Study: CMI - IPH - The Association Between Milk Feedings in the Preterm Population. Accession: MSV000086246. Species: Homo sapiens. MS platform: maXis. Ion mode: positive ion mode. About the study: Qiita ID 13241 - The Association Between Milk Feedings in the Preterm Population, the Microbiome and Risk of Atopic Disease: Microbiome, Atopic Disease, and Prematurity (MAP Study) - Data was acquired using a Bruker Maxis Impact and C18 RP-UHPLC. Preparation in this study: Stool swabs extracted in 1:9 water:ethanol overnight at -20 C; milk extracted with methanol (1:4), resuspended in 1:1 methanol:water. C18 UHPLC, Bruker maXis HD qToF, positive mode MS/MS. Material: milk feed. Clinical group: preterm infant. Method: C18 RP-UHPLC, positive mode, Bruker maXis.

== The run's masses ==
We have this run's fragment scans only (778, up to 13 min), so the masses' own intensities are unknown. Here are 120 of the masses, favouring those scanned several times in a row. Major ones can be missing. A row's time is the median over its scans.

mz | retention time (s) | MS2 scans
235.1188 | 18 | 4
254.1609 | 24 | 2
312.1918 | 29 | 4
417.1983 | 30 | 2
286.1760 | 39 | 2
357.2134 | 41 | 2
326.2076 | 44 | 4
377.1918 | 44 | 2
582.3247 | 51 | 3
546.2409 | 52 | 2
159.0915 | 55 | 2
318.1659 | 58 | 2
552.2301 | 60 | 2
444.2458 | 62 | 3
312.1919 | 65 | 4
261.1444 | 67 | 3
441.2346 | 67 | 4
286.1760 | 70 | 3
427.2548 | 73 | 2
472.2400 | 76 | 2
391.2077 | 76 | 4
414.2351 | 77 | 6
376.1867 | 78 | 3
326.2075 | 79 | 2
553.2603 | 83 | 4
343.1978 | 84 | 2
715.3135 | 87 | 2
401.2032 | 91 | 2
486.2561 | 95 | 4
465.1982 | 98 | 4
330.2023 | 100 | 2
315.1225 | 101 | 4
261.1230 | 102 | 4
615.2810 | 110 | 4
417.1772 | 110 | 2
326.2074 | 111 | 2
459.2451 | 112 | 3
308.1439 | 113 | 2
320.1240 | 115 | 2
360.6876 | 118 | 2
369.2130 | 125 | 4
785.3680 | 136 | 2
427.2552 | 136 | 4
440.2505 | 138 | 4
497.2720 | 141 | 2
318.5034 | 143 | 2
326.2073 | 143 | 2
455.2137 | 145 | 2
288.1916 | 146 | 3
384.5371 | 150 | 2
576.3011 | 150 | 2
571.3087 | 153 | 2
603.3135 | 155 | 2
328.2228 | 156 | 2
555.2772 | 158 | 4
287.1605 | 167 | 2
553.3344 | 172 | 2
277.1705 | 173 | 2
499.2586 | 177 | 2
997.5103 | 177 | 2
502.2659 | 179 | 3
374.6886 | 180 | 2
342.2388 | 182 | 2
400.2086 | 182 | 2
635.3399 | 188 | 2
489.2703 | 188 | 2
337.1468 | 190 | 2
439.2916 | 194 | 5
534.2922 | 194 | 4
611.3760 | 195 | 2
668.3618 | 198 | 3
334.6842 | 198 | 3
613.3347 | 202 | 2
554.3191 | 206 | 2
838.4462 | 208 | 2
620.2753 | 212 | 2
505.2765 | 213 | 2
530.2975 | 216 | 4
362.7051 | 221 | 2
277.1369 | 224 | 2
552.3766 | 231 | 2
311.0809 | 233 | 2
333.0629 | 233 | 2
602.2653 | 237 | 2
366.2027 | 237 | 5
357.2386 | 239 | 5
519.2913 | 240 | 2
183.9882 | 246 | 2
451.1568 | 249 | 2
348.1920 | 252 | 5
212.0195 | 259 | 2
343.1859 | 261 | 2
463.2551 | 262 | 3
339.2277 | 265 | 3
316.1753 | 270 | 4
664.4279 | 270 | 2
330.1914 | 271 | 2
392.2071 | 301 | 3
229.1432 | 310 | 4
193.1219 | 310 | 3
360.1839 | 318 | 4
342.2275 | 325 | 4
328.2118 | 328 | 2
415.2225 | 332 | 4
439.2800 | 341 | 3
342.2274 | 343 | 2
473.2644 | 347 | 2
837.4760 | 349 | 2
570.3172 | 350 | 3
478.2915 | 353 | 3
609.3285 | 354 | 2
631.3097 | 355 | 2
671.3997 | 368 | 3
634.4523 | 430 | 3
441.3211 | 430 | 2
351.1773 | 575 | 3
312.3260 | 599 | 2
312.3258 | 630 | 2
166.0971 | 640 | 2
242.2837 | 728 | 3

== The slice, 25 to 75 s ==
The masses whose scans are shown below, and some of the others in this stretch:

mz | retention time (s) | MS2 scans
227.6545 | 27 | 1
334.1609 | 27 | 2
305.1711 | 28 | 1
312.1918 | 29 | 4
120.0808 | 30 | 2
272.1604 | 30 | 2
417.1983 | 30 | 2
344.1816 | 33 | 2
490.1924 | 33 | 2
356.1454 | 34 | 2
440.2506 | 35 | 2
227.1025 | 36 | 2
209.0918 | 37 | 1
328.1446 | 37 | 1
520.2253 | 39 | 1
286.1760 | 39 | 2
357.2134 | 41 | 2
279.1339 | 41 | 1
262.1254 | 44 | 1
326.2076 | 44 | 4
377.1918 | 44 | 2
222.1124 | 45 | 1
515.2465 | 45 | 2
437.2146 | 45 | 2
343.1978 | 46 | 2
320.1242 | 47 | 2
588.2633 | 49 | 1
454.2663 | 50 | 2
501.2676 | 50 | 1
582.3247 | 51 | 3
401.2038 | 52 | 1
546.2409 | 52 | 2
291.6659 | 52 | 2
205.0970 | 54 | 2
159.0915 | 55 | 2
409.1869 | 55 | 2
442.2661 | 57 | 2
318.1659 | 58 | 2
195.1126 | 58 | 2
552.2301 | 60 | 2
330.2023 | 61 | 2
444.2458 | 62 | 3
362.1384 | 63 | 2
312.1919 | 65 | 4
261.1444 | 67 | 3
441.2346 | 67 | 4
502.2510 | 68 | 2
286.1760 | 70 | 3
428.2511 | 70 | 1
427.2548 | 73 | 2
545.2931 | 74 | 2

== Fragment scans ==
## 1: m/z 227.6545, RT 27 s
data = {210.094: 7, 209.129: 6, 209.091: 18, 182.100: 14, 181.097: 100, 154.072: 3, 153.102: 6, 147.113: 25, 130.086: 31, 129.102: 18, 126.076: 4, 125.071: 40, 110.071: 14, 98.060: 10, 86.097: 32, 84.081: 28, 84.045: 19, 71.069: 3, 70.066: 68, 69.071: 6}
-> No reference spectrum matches. No confident formula.

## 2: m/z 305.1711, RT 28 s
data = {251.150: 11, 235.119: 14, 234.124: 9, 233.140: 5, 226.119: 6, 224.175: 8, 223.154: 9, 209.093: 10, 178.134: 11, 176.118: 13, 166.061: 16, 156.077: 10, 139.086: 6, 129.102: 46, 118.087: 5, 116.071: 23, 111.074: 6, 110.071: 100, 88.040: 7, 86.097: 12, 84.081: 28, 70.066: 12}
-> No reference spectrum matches. No confident formula. By mass alone: 156.077 C6H10N3O2+, 139.086 C7H11N2O+, 129.102 C6H13N2O+, 116.071 C5H10NO2+, 110.071 C5H8N3+. Possible markers: 110.071 (histidine immonium).

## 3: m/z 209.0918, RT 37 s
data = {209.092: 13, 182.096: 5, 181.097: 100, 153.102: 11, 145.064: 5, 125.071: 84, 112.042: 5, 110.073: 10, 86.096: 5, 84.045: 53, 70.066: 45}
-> Best ion formula, uncertain: C10H13N2O3+. Possibly formed in the source. Confidence 0.73.
Assigned peaks:
70.066 = C4H8N+
84.045 = C4H6NO+
125.071 = C6H9N2O+ loss of C4H4O2
153.102 = C8H13N2O+ loss of C2O2
181.097 = C9H13N2O2+ loss of CO
209.092 = precursor

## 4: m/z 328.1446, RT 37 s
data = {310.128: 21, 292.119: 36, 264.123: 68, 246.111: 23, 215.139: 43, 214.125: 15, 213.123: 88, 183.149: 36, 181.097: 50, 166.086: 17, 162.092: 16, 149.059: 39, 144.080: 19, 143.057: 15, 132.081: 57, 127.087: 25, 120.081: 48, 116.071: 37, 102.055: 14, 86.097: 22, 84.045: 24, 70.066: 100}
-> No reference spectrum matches. No confident formula. By mass alone: 144.080 C10H10N+, 132.081 C9H10N+, 127.087 C6H11N2O+, 120.081 C8H10N+, 116.071 C5H10NO2+, 102.055 C4H8NO2+, 84.045 C4H6NO+. Possible markers: 120.081 (phenylalanine immonium), 84.045 (glutamate or glutamine fragment).

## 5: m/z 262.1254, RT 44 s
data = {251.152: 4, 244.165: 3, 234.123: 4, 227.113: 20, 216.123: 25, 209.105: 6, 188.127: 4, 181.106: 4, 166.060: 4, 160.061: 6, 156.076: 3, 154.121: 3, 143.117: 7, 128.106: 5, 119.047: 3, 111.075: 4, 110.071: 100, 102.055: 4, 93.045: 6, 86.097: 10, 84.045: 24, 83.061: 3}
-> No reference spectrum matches. No confident formula. By mass alone: 143.117 C7H15N2O+, 86.097 C5H12N+.

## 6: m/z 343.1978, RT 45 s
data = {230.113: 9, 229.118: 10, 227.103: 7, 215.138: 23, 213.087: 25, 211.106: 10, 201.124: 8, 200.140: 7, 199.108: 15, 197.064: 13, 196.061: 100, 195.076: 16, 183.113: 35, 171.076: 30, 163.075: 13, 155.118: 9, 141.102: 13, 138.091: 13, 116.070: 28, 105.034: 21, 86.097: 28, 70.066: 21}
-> Tentatively Leu-Asn-Pro, CC(C)CC(N)C(=O)NC(CC(N)=O)C(=O)N1CCCC1C(=O)O or a related isomer (C15H26N4O5, [M+H]+). Confidence 0.52. Class: Polypeptides.
Chance of each structure for C15H26N4O5 [M+H]+:
Leu-Asn-Pro, CC(C)CC(N)C(=O)NC(CC(N)=O)C(=O)N1CCCC1C(=O)O, p=0.16
Ile-Asn-Pro, CCC(C)C(N)C(=O)NC(CC(N)=O)C(=O)N1CCCC1C(=O)O, p=0.07
something else, p=0.77
Assigned peaks:
70.066 = C4H8N+
86.097 = C5H12N+
105.034 = C7H5O+
116.070 = C5H10NO2+
138.091 = C8H12NO+
141.102 = C7H13N2O+
155.118 = C8H15N2O+
163.075 = C10H11O2+
171.076 = C7H11N2O3+
183.113 = C9H15N2O2+
195.076 = C9H11N2O3+
196.061 = C9H10NO4+
199.108 = C9H15N2O3+
200.140 = C9H18N3O2+
201.124 = C9H17N2O3+
213.087 = C9H13N2O4+
215.138 = C10H19N2O3+
227.103 = C10H15N2O4+
229.118 = C10H17N2O4+
230.113 = C9H16N3O4+

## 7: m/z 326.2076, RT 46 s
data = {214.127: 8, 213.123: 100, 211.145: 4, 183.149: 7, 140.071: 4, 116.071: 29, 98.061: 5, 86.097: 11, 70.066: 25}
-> Tentatively Ile-Pro-Pro, CCC(C)C(N)C(=O)N1CCCC1C(=O)N1CCCC1C(=O)O or a related isomer (C16H27N3O4, [M+H]+). Confidence 0.52. Class: Polypeptides.
Chance of each structure for C16H27N3O4 [M+H]+:
Ile-Pro-Pro, CCC(C)C(N)C(=O)N1CCCC1C(=O)N1CCCC1C(=O)O, p=0.34
Leu-Pro-Pro, CC(C)CC(N)C(=O)N1CCCC1C(=O)N1CCCC1C(=O)O, p=0.30
something else, p=0.36
Assigned peaks:
86.097 = C5H12N+
98.061 = C5H8NO+
116.071 = C5H10NO2+
183.149 = C10H19N2O+
213.123 = C10H17N2O3+

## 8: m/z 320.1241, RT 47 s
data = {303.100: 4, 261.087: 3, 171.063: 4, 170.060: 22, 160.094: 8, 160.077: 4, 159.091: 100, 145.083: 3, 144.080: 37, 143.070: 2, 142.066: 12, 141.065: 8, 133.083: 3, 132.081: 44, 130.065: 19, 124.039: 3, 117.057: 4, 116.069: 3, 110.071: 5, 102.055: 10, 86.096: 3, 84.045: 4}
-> [M+H]+ of C15H17N3O5; probably Tryptophyl-Aspartate, NC(Cc1c[nH]c2ccccc12)C(=O)NC(CC(=O)O)C(=O)O or a near isomer. Confidence 0.74. Class: Carboxylic acids and derivatives.
Assigned peaks:
84.045 = C4H6NO+
102.055 = C4H8NO2+
110.071 = C5H8N3+
130.065 = C9H8N+
132.081 = C9H10N+
141.065 = C6H9N2O2+
142.066 = C10H8N+
144.080 = C10H10N+
159.091 = C10H11N2+
170.060 = C11H8NO+

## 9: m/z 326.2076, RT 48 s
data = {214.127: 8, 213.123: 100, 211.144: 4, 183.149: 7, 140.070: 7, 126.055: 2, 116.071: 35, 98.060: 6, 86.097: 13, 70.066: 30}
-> Tentatively Ile-Pro-Pro, CCC(C)C(N)C(=O)N1CCCC1C(=O)N1CCCC1C(=O)O or a related isomer (C16H27N3O4, [M+H]+). Confidence 0.52. Class: Polypeptides.
Chance of each structure for C16H27N3O4 [M+H]+:
Ile-Pro-Pro, CCC(C)C(N)C(=O)N1CCCC1C(=O)N1CCCC1C(=O)O, p=0.34
Leu-Pro-Pro, CC(C)CC(N)C(=O)N1CCCC1C(=O)N1CCCC1C(=O)O, p=0.30
something else, p=0.36
Assigned peaks:
86.097 = C5H12N+
98.060 = C5H8NO+
116.071 = C5H10NO2+
140.070 = C7H10NO2+
183.149 = C10H19N2O+
213.123 = C10H17N2O3+

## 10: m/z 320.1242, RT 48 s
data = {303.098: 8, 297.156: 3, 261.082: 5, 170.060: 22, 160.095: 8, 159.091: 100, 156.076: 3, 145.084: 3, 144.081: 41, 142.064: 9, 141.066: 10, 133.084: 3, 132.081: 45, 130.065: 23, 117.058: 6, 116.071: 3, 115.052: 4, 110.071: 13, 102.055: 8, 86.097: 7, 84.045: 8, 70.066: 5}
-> [M+H]+ of C15H17N3O5; probably Tryptophyl-Aspartate, NC(Cc1c[nH]c2ccccc12)C(=O)NC(CC(=O)O)C(=O)O or a near isomer. Confidence 0.74. Class: Carboxylic acids and derivatives.
Assigned peaks:
84.045 = C4H6NO+
86.097 = C5H12N+
102.055 = C4H8NO2+
110.071 = C5H8N3+
130.065 = C9H8N+
132.081 = C9H10N+
141.066 = C6H9N2O2+
142.064 = C10H8N+
144.081 = C10H10N+
159.091 = C10H11N2+
170.060 = C11H8NO+
303.098 = C15H15N2O5+ loss of NH3

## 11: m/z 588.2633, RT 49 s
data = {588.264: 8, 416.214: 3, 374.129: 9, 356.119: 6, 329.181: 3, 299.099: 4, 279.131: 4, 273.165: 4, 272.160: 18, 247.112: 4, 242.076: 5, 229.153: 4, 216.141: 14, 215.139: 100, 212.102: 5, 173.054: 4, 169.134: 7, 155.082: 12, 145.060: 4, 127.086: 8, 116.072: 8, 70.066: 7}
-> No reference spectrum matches. No confident formula. By mass alone: 155.082 C7H11N2O2+, 127.086 C6H11N2O+.

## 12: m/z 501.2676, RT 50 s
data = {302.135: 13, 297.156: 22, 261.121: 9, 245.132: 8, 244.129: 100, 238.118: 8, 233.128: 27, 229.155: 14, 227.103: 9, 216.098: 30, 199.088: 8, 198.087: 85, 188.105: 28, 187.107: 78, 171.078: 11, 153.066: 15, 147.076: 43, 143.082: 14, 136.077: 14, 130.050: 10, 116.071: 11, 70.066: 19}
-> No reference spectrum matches. No confident formula. By mass alone: 147.076 C5H11N2O3+, 143.082 C6H11N2O2+, 130.050 C5H8NO3+, 116.071 C5H10NO2+.

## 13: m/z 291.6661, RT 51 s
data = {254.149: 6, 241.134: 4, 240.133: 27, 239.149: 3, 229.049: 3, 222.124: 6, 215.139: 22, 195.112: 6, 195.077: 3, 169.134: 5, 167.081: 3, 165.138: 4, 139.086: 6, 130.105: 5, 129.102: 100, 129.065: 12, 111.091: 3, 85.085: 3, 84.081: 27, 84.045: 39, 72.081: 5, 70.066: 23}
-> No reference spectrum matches. No confident formula. By mass alone: 84.081 C5H10N+. Possible markers: 84.081 (lysine or pipecolate immonium).

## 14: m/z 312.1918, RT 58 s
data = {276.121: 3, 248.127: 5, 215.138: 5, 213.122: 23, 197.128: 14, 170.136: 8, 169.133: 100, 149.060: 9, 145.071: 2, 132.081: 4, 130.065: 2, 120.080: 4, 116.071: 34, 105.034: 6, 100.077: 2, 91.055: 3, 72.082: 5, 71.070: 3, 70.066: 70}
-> Tentatively Val-pro-pro, CC(C)C(N)C(=O)N1CCCC1C(=O)N1CCCC1C(=O)O or a related isomer (C15H25N3O4, [M+H]+). Confidence 0.56. Class: Polypeptides.
Assigned peaks:
70.066 = C4H8N+
105.034 = C7H5O+
116.071 = C5H10NO2+
149.060 = C9H9O2+
169.133 = C9H17N2O+
197.128 = C10H17N2O2+
213.122 = C10H17N2O3+ loss of C5H9NO
215.138 = C10H19N2O3+ loss of C5H7NO

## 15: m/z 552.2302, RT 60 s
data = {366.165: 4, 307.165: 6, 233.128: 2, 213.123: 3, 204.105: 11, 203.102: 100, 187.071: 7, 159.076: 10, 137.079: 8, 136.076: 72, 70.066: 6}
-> Tentatively CC(NC(=O)C(N)CC(=O)O)C(=O)NC(Cc1ccc(O)cc1)C(=O)N1CCCC1C(=O)NC(CO)C(=O)O or a related isomer (C24H33N5O10, [M+H]+). Confidence 0.51. Class: Polypeptides.
Chance of each structure for C24H33N5O10 [M+H]+:
CC(NC(=O)C(N)CC(=O)O)C(=O)NC(Cc1ccc(O)cc1)C(=O)N1CCCC1C(=O)NC(CO)C(=O)O, p=0.24
NCC(=O)NC(CCC(=O)O)C(=O)NC(Cc1ccc(O)cc1)C(=O)N1CCCC1C(=O)NC(CO)C(=O)O (in silico), p=0.03
something else, p=0.73
Assigned peaks:
136.076 = C8H10NO+
159.076 = C6H11N2O3+
187.071 = C7H11N2O4+
203.102 = C8H15N2O4+
307.165 = C16H23N2O4+
366.165 = C17H24N3O6+

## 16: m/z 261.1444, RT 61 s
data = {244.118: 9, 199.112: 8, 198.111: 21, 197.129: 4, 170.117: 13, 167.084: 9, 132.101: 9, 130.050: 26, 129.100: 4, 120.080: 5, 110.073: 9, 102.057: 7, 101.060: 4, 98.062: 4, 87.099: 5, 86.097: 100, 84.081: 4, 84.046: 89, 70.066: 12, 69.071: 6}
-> Tentatively gamma-Glutamylleucine, CC(C)CC(NC(=O)CCC(N)C(=O)O)C(=O)O or a related isomer (C11H20N2O5, [M+H]+). Confidence 0.56. Class: Carboxylic acids and derivatives.
Assigned peaks:
70.066 = C4H8N+
84.081 = C5H10N+
86.097 = C5H12N+
120.080 = C8H10N+
130.050 = C5H8NO3+
170.117 = C9H16NO2+ loss of C2H5NO3
197.129 = C10H17N2O2+ loss of CH2O2 + H2O
244.118 = C11H18NO5+ loss of NH3

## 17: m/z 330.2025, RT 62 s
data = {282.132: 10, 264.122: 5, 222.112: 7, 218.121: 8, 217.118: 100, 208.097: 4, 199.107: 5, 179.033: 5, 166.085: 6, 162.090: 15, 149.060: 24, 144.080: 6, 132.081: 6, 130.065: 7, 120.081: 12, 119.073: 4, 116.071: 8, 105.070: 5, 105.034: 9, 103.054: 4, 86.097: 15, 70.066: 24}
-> Tentatively Ile-Pro-Thr, CCC(C)C(N)C(=O)N1CCCC1C(=O)NC(C(=O)O)C(C)O or a related isomer (C15H27N3O5, [M+H]+). Confidence 0.51.
Chance of each structure for C15H27N3O5 [M+H]+:
Ile-Pro-Thr, CCC(C)C(N)C(=O)N1CCCC1C(=O)NC(C(=O)O)C(C)O, p=0.17
Leu-Pro-Thr, CC(C)CC(N)C(=O)N1CCCC1C(=O)NC(C(=O)O)C(C)O, p=0.04
something else, p=0.79
Assigned peaks:
70.066 = C4H8N+
86.097 = C5H12N+
103.054 = C8H7+
105.034 = C7H5O+
105.070 = C8H9+
116.071 = C5H10NO2+
120.081 = C8H10N+
130.065 = C9H8N+
132.081 = C9H10N+
144.080 = C10H10N+
149.060 = C9H9O2+
162.090 = C10H12NO+
166.085 = C9H12NO2+
179.033 = C9H7O4+
217.118 = C9H17N2O4+
222.112 = C12H16NO3+

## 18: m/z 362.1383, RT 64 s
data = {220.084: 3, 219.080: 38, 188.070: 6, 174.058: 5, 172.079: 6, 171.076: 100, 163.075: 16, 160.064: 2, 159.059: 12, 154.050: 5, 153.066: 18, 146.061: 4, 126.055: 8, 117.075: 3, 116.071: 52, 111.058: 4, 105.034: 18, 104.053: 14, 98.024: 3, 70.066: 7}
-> Tentatively Asp-Met-Pro, CSCCC(NC(=O)C(N)CC(=O)O)C(=O)N1CCCC1C(=O)O or a related isomer (C14H23N3O6S, [M+H]+). Confidence 0.68. Class: Carboxylic acids and derivatives.
Assigned peaks:
70.066 = C4H8N+
104.053 = C4H10NS+
105.034 = C7H5O+
116.071 = C5H10NO2+
126.055 = C6H8NO2+
153.066 = C7H9N2O2+
154.050 = C7H8NO3+
159.059 = C6H11N2OS+
163.075 = C10H11O2+
171.076 = C7H11N2O3+
174.058 = C7H12NO2S+
188.070 = C11H10NO2+
219.080 = C8H15N2O3S+

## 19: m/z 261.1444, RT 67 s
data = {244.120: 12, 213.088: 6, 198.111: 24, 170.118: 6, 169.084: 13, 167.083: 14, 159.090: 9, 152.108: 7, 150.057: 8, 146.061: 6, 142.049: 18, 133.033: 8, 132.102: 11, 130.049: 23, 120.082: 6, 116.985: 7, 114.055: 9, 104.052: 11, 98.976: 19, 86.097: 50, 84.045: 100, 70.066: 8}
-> Tentatively gamma-Glutamylleucine, CC(C)CC(NC(=O)CCC(N)C(=O)O)C(=O)O or a related isomer (C11H20N2O5, [M+H]+). Confidence 0.53. Class: Carboxylic acids and derivatives. This scan alone may not settle the call.
Assigned peaks:
70.066 = C4H8N+
84.045 = C4H6NO+
86.097 = C5H12N+
114.055 = C5H8NO2+
120.082 = C8H10N+
130.049 = C5H8NO3+
132.102 = C6H14NO2+
142.049 = C6H8NO3+
146.061 = C9H8NO+
152.108 = C9H14NO+
170.118 = C9H16NO2+ loss of C2H5NO3
213.088 = C9H13N2O4+

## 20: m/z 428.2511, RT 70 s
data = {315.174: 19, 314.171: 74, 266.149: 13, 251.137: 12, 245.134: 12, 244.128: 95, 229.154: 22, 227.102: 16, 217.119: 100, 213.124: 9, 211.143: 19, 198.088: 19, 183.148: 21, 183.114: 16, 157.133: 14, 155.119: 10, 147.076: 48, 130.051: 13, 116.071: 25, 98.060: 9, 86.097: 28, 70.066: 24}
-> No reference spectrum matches. No confident formula. By mass alone: 157.133 C8H17N2O+, 147.076 C5H11N2O3+, 116.071 C5H10NO2+, 98.060 C5H8NO+, 86.097 C5H12N+. Possible markers: 86.097 (leucine or isoleucine immonium).

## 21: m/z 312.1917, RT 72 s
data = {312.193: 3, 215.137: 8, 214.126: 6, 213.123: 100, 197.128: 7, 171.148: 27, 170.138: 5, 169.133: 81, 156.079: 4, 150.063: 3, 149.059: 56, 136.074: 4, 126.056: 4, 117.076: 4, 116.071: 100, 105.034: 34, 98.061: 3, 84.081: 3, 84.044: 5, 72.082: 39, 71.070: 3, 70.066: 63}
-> Tentatively Val-pro-pro, CC(C)C(N)C(=O)N1CCCC1C(=O)N1CCCC1C(=O)O or a related isomer (C15H25N3O4, [M+H]+). Confidence 0.57. Class: Polypeptides.
Assigned peaks:
72.082 = C4H10N+
84.044 = C4H6NO+
105.034 = C7H5O+
116.071 = C5H10NO2+
149.059 = C9H9O2+
169.133 = C9H17N2O+
171.148 = C9H19N2O+
197.128 = C10H17N2O2+
213.123 = C10H17N2O3+ loss of C5H9NO
312.193 = precursor

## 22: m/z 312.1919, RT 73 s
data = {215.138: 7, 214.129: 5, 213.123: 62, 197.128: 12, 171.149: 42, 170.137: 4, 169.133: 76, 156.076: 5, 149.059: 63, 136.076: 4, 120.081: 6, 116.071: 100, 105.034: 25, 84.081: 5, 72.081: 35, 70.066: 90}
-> Tentatively Val-pro-pro, CC(C)C(N)C(=O)N1CCCC1C(=O)N1CCCC1C(=O)O or a related isomer (C15H25N3O4, [M+H]+). Confidence 0.57. Class: Polypeptides.
Assigned peaks:
70.066 = C4H8N+
72.081 = C4H10N+
84.081 = C5H10N+
105.034 = C7H5O+
116.071 = C5H10NO2+
120.081 = C8H10N+
149.059 = C9H9O2+
156.076 = C6H10N3O2+
169.133 = C9H17N2O+
171.149 = C9H19N2O+
197.128 = C10H17N2O2+
213.123 = C10H17N2O3+ loss of C5H9NO

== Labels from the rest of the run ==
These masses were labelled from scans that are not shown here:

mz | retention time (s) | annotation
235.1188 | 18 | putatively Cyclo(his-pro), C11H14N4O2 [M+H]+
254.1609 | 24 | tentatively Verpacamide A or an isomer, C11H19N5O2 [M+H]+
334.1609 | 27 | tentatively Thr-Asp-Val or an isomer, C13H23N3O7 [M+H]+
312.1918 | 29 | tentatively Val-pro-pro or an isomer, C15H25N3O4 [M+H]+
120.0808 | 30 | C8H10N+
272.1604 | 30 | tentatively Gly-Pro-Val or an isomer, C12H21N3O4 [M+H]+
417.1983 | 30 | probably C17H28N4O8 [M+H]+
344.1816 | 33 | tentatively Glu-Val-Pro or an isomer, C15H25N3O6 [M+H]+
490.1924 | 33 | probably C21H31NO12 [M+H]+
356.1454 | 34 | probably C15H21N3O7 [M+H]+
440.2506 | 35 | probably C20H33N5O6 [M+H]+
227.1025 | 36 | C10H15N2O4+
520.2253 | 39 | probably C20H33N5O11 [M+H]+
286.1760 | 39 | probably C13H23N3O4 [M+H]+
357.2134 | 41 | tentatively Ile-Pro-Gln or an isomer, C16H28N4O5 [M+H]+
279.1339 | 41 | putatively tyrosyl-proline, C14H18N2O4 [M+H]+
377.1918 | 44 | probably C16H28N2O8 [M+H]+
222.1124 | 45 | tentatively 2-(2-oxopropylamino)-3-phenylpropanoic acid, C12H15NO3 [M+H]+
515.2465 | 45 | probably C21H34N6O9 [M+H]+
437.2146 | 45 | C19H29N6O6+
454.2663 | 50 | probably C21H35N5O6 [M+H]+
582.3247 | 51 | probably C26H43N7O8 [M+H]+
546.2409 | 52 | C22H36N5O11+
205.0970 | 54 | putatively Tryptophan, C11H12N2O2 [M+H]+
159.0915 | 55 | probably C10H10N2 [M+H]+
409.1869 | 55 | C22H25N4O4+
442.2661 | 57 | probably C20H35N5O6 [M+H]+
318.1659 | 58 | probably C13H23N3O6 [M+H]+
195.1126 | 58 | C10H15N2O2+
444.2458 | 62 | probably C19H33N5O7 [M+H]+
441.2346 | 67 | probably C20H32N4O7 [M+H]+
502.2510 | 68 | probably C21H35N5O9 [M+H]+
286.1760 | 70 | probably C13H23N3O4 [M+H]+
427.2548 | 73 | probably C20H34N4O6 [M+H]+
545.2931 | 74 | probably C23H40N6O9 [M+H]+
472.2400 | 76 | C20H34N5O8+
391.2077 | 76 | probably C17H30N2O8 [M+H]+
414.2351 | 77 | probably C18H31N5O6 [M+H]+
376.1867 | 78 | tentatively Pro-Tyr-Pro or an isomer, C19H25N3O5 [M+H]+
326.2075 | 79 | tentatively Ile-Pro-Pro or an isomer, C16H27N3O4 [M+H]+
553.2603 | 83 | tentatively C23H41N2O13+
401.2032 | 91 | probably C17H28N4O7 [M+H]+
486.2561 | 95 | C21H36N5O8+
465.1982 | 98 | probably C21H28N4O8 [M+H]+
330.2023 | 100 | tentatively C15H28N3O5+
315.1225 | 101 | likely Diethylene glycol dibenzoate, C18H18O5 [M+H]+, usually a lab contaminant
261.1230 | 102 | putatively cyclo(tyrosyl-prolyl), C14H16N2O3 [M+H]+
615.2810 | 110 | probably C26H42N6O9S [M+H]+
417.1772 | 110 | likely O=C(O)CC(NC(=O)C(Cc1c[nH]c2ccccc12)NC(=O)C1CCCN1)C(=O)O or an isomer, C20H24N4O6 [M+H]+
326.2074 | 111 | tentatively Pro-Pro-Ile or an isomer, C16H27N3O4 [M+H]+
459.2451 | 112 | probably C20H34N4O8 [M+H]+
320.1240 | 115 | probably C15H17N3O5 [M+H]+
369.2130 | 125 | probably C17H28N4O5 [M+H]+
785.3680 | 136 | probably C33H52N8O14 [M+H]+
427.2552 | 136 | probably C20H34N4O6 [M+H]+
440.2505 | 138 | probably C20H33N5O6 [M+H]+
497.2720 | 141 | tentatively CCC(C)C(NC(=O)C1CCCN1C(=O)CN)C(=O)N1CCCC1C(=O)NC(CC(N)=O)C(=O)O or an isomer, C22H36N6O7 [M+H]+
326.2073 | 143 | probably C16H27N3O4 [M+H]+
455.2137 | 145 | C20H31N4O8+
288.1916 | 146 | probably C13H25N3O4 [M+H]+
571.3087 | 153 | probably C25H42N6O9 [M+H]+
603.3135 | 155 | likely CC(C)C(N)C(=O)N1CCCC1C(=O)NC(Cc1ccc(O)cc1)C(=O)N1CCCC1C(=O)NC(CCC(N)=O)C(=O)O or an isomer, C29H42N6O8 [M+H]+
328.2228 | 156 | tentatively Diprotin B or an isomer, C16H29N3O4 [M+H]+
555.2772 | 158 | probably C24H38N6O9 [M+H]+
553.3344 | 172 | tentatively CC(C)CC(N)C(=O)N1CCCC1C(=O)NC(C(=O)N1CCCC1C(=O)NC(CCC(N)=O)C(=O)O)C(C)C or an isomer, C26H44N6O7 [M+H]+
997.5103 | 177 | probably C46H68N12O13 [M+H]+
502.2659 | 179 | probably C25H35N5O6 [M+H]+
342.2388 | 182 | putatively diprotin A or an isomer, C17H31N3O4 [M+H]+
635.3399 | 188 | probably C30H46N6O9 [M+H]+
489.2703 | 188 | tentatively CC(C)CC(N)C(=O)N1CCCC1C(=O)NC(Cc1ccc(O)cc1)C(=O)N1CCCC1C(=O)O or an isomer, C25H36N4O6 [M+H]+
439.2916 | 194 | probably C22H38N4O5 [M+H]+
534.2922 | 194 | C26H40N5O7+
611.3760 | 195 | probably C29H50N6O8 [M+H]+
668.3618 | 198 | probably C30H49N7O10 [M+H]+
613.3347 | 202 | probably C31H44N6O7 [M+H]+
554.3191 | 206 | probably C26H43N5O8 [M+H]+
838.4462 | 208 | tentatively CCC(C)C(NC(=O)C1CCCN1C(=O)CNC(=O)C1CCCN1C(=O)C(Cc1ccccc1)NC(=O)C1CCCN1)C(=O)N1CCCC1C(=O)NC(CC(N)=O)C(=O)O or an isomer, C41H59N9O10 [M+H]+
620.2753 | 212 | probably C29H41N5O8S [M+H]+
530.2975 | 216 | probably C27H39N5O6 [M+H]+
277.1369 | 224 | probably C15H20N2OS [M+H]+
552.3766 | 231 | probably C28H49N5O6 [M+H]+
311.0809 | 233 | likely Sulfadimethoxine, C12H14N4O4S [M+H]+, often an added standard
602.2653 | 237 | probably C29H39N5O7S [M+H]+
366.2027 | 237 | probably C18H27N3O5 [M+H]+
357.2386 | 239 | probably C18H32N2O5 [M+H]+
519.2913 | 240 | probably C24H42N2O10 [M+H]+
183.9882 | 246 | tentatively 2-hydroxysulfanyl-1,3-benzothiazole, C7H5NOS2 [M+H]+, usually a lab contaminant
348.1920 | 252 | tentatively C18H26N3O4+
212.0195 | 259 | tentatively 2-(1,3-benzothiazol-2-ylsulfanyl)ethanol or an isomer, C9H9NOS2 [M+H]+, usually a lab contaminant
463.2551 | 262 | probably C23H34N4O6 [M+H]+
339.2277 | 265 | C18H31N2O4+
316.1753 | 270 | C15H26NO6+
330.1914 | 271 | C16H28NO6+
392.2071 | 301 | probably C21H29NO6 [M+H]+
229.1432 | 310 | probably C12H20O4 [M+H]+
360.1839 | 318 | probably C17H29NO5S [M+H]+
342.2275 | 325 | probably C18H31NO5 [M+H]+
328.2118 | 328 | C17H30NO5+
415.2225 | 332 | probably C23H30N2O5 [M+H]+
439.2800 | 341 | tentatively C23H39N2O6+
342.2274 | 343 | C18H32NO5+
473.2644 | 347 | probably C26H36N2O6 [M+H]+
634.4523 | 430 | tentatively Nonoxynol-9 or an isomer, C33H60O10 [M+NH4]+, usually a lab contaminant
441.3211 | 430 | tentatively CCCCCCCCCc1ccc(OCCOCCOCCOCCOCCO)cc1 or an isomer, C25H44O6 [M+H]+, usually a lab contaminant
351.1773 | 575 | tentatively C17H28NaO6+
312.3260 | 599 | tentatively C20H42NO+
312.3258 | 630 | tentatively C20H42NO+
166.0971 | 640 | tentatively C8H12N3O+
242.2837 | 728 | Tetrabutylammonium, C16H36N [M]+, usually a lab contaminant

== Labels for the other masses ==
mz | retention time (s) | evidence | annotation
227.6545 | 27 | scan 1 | unknown
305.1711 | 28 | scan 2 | unknown
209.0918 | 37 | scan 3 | tentatively C10H13N2O3+
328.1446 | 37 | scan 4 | unknown
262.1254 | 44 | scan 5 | unknown
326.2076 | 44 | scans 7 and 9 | tentatively Ile-Pro-Pro or an isomer, C16H27N3O4 [M+H]+
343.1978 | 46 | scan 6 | tentatively Leu-Asn-Pro or an isomer, C15H26N4O5 [M+H]+
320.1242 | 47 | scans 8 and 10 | likely Tryptophyl-Aspartate or an isomer, C15H17N3O5 [M+H]+
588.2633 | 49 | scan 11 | unknown
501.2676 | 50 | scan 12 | unknown
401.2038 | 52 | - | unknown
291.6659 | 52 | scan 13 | unknown
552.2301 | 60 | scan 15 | tentatively CC(NC(=O)C(N)CC(=O)O)C(=O)NC(Cc1ccc(O)cc1)C(=O)N1CCCC1C(=O)NC(CO)C(=O)O or an isomer, C24H33N5O10 [M+H]+
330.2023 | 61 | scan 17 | tentatively Ile-Pro-Thr or an isomer, C15H27N3O5 [M+H]+
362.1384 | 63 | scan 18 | tentatively Asp-Met-Pro or an isomer, C14H23N3O6S [M+H]+
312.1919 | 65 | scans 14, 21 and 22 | tentatively Val-pro-pro or an isomer, C15H25N3O4 [M+H]+
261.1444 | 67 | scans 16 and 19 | tentatively gamma-Glutamylleucine or an isomer, C11H20N2O5 [M+H]+
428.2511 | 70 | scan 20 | unknown
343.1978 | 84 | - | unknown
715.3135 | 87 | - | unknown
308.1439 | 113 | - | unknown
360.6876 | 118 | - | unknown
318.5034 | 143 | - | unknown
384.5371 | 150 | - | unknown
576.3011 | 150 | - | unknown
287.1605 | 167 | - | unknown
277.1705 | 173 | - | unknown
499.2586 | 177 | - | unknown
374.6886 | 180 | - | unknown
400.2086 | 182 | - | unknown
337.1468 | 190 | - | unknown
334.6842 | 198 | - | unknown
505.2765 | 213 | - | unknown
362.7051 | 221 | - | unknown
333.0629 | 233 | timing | probably [M+Na]+ of the molecule that gives 311.0809 (likely Sulfadimethoxine), often an added standard
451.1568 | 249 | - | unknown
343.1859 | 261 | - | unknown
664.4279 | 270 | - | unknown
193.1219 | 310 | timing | probably [M+H-2H2O]+ of the molecule that gives 229.1432 (C12H20O4)
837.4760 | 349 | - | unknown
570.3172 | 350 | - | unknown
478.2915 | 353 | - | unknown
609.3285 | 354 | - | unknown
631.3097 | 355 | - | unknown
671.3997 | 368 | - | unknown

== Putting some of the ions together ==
- At 233 s, 2 masses probably come from one molecule, likely Sulfadimethoxine (C12H14N4O4S), often an added standard: 311.0809 [M+H]+ and 333.0629 [M+Na]+.
- At 310 s, 2 masses probably come from one molecule, C12H20O4: 229.1432 [M+H]+ and 193.1219 [M+H-2H2O]+.